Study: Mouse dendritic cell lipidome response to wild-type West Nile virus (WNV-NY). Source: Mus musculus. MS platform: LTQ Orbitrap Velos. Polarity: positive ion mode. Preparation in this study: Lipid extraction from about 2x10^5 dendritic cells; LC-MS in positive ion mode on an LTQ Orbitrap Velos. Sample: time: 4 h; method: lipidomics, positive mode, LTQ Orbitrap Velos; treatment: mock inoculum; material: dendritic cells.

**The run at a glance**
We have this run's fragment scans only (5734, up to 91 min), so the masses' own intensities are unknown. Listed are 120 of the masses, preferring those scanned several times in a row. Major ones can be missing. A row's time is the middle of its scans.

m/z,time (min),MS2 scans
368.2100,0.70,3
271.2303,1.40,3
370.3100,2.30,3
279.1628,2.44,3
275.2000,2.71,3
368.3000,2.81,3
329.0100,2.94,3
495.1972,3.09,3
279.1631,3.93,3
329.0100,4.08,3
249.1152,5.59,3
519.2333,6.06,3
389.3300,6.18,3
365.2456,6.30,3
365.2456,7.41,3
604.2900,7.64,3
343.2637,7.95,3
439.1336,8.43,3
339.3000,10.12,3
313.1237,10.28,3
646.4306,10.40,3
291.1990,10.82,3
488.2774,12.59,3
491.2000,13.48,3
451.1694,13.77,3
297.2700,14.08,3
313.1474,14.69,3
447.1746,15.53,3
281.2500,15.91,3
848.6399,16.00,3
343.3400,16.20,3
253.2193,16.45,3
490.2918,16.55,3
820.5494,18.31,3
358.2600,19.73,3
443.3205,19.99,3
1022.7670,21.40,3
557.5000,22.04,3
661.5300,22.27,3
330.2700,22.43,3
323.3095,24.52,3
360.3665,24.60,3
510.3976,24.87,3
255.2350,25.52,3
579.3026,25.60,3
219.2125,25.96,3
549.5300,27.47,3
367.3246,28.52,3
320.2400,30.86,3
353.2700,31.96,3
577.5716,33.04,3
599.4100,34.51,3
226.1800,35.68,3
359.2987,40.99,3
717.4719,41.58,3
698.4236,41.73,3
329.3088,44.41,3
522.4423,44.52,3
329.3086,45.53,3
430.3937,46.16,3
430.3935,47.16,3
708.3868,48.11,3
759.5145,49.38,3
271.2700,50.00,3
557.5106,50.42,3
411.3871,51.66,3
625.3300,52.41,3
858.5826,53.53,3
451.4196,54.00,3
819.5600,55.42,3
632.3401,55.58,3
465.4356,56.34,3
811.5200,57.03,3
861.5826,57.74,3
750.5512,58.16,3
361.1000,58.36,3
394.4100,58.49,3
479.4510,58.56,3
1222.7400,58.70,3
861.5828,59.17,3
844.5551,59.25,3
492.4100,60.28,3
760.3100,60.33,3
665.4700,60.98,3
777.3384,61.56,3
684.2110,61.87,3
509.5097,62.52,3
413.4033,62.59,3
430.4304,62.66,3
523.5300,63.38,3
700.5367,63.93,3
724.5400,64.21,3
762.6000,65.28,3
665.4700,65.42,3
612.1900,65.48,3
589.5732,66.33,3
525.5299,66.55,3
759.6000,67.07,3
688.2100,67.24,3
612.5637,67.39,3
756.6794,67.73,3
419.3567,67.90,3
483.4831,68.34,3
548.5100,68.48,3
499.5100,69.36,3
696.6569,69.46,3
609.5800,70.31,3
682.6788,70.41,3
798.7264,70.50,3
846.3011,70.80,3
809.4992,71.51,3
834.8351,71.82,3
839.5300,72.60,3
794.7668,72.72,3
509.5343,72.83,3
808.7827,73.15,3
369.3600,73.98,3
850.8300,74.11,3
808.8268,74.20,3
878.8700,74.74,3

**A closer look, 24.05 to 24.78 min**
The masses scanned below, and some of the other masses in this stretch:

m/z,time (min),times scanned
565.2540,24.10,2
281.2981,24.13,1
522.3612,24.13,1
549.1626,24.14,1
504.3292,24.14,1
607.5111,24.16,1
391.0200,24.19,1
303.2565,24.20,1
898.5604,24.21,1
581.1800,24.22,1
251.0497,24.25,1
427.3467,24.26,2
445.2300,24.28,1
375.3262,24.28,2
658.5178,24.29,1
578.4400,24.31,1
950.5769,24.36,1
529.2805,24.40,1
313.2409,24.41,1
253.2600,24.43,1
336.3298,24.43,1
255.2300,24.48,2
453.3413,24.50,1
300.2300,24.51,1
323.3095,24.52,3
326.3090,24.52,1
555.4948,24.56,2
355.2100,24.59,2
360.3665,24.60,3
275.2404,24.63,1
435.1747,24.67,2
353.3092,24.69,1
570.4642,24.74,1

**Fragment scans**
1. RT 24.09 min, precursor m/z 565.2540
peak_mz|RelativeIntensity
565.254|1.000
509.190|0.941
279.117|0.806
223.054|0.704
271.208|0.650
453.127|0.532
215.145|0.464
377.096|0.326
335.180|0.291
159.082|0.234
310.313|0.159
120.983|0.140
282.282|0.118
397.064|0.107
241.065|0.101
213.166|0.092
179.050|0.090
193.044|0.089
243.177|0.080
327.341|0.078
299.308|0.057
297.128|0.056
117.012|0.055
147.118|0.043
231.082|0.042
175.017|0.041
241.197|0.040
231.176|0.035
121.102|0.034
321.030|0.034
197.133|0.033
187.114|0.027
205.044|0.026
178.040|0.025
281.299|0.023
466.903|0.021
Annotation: Ion formula probably C29H43O7P2+. (p = 0.58)

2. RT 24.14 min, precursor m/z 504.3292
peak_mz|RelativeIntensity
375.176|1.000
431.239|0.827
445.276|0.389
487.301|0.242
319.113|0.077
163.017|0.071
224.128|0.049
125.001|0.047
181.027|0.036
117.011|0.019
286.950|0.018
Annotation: Ion formula probably C29H47NO4P+. (p = 0.59)

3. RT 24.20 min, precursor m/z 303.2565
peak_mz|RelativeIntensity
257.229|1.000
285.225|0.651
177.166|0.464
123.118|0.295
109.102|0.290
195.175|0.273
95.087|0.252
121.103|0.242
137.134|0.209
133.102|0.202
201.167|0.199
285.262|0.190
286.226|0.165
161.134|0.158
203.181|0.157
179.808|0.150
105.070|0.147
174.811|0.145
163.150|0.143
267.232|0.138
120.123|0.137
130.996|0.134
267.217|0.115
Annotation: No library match. No confident formula. By mass alone: 95.087 C7H11+.

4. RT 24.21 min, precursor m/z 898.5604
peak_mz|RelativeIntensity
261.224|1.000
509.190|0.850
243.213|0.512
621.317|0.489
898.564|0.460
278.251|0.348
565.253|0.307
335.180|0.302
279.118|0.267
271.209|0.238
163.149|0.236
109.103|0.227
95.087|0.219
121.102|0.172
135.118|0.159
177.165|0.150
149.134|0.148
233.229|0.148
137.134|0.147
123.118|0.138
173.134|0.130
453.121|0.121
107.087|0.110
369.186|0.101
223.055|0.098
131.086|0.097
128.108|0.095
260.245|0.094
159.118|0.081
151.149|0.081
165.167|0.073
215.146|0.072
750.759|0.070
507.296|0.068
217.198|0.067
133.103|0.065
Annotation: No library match. No confident formula. By mass alone: 149.134 C11H17+, 135.118 C10H15+, 121.102 C9H13+, 109.103 C8H13+, 95.087 C7H11+.

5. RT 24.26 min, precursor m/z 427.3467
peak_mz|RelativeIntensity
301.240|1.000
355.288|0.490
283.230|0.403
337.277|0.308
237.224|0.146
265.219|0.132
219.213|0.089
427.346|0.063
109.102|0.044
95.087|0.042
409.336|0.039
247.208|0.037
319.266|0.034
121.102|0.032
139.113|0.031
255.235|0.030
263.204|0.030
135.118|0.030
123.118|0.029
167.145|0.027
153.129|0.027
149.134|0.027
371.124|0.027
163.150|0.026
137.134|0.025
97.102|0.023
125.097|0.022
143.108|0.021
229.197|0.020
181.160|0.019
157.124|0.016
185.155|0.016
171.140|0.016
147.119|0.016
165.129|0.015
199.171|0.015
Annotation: Ion formula probably C25H47O5+. This scan alone may not settle the call. (p = 0.52)

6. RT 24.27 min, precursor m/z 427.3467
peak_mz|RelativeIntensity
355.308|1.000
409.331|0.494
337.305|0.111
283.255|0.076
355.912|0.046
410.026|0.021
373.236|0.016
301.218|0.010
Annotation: Ion formula probably C25H47O5+. This scan alone may not settle the call. Much of the strong signal is not assigned to this ion.

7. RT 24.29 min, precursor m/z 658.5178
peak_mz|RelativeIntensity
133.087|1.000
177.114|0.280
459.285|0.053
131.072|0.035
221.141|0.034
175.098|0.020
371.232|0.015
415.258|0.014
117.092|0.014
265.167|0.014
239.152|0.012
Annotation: Ion C33H72NO11+, likely [M+NH4]+ of C33H68O11; structure open. (p = 0.96). Class: Organooxygen compounds.
Candidates for C33H68O11 [M+NH4]+, with the chance of each: CC(C)CCCCCCCCCCOCCOCCOCCOCCOCCOCCOCCOCCOCCOCCO, p=0.24 | C13-Alcohol-10-ethoxylate, CCCCCCCCCCCCCOCCOCCOCCOCCOCCOCCOCCOCCOCCOCCO, p=0.20 | not listed, p=0.56

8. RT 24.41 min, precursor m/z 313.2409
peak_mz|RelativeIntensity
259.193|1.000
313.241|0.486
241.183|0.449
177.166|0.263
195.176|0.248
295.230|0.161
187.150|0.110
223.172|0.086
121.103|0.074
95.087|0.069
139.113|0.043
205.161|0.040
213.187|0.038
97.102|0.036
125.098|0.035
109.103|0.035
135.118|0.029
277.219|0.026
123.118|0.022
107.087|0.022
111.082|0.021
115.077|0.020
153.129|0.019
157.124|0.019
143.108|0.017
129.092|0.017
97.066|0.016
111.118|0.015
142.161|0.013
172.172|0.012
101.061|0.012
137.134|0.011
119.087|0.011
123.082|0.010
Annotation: Ion formula probably C18H33O4+. (p = 0.67).
Candidates for C18H32O4 [M+H]+, with the chance of each: 1,6-dioxacycloicosane-7,20-dione, O=C1CCCCCCCCCCCCC(=O)OCCCCO1, p=0.23 | not listed, p=0.77

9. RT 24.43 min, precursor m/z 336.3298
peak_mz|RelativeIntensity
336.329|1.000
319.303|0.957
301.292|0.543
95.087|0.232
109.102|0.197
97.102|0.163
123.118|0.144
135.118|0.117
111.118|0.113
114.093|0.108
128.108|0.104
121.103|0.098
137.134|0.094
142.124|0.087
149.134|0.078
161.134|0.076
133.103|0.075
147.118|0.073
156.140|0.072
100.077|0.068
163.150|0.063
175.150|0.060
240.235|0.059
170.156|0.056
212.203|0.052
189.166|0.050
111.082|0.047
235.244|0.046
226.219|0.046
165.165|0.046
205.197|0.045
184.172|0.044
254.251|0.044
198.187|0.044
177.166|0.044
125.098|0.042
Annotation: Ion formula C22H42NO+; adduct and structure open. (p = 0.99)

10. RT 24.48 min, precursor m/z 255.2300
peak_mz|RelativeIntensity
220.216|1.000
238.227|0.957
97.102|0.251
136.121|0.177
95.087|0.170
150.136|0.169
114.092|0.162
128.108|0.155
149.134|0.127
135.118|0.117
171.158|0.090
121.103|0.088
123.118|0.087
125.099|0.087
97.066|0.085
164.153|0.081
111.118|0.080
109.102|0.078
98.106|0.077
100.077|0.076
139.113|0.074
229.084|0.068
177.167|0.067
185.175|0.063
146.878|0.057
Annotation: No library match. No confident formula.

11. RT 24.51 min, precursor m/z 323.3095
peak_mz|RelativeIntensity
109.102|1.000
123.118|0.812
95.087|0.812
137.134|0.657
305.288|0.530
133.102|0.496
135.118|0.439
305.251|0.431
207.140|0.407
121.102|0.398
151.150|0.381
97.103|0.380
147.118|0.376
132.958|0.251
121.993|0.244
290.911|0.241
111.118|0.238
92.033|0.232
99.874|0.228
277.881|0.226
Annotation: Ion formula probably C20H39N2O+. This scan alone may not settle the call. (p = 0.63)

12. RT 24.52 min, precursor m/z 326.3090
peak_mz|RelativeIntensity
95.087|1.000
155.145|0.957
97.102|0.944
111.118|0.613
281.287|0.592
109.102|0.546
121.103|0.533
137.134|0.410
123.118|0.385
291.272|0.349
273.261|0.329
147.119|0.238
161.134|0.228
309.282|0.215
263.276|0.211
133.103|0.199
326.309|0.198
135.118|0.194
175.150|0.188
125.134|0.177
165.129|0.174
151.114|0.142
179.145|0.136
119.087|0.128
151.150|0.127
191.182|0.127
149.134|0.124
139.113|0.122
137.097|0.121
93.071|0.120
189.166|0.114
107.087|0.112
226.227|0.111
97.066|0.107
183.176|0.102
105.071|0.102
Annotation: Ion formula C20H40NO2+; adduct and structure open. (p = 0.99)

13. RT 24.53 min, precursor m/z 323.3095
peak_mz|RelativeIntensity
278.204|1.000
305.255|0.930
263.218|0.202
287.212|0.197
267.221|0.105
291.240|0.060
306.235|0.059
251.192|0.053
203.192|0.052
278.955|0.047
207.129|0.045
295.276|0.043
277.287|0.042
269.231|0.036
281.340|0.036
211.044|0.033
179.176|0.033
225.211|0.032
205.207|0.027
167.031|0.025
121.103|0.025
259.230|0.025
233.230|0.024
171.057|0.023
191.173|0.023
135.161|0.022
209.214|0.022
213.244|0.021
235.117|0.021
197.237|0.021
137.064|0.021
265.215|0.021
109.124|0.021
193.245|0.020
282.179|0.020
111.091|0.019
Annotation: Ion formula probably C20H39N2O+. This scan alone may not settle the call. Much of the strong signal is not assigned to this ion.

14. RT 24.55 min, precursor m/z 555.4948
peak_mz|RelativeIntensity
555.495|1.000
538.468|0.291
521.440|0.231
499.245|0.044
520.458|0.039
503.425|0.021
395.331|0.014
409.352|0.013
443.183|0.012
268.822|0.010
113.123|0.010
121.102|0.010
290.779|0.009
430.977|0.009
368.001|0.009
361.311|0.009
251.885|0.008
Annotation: Ion formula probably C36H63N2O2+. This scan alone may not settle the call. (p = 0.64).
Candidates for C36H62N2O2 [M+H]+, with the chance of each: N-[2-(5-hydroxy-1H-indol-3-yl)ethyl]hexacosanamide, CCCCCCCCCCCCCCCCCCCCCCCCCC(=O)NCCc1c[nH]c2ccc(O)cc12, p=0.23 | not listed, p=0.77

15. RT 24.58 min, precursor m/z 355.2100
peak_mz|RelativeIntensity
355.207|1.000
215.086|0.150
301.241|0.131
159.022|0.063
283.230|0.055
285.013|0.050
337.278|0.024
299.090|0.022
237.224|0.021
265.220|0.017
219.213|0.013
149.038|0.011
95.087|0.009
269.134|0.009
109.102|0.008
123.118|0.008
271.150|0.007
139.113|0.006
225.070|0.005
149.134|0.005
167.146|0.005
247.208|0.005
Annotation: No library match. No confident formula. By mass alone: 123.118 C9H15+, 109.102 C8H13+, 95.087 C7H11+.

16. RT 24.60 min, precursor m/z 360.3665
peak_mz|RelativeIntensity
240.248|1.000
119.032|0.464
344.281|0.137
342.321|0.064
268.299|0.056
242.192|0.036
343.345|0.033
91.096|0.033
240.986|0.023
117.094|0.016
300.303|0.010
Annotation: Ion formula probably C25H46N+. This scan alone may not settle the call. Much of the strong signal is not assigned to this ion.

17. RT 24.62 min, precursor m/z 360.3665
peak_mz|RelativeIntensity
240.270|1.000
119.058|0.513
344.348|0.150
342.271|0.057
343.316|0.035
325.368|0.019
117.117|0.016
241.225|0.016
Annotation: Ion formula probably C25H46N+. (p = 0.86)

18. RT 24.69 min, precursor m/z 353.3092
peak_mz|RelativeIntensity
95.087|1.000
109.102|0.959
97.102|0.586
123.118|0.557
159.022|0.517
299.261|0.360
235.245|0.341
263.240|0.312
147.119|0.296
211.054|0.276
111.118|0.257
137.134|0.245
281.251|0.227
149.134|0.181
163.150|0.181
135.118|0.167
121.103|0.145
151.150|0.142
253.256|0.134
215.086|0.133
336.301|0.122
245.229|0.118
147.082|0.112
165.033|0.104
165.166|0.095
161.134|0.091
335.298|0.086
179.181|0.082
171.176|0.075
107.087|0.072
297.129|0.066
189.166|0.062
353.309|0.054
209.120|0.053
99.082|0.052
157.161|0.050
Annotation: Ion formula C22H41O3+; adduct and structure open. (p = 0.91)

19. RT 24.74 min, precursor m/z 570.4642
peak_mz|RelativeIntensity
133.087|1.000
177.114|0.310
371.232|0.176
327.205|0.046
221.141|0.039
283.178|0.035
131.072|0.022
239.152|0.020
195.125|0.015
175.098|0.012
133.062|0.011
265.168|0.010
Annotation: Ion C29H64NO9+, likely [M+NH4]+ of C29H60O9; structure open. (p = 0.92). Class: Organooxygen compounds.
Candidates for C29H60O9 [M+NH4]+, with the chance of each: CCCCCCCCCCCC(C)OCCOCCOCCOCCOCCOCCOCCOCCO, p=0.27 | CCCCCCCCCCCCCOCCOCCOCCOCCOCCOCCOCCOCCO, p=0.18 | not listed, p=0.55

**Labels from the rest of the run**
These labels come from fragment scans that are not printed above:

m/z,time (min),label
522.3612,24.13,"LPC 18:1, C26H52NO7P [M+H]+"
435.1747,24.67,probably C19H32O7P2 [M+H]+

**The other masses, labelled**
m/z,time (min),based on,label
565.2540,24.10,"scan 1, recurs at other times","tentatively C29H43O7P2+ (perhaps background, or a peak's tail)"
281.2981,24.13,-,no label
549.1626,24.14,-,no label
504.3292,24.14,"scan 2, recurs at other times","tentatively C29H47NO4P+ (perhaps background, or a peak's tail)"
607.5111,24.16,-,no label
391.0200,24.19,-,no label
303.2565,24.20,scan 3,no label
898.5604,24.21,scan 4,no label
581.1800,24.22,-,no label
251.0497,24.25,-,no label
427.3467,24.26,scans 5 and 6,tentatively C25H47O5+
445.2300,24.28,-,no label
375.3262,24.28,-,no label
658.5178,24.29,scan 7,probably C33H68O11 [M+NH4]+
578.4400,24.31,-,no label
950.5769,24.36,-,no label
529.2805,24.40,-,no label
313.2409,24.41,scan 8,tentatively C18H33O4+
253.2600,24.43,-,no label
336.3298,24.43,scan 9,C22H42NO+
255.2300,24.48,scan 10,no label
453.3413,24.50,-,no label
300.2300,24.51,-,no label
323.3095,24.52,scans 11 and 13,tentatively C20H39N2O+
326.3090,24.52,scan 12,C20H40NO2+
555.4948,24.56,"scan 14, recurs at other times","tentatively C36H63N2O2+ (perhaps background, or a peak's tail)"
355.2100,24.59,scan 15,no label
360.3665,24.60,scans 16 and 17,tentatively C25H46N+ (the spectrum may be mixed)
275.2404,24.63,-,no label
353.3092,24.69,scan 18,C22H41O3+
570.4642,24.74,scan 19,probably C29H60O9 [M+NH4]+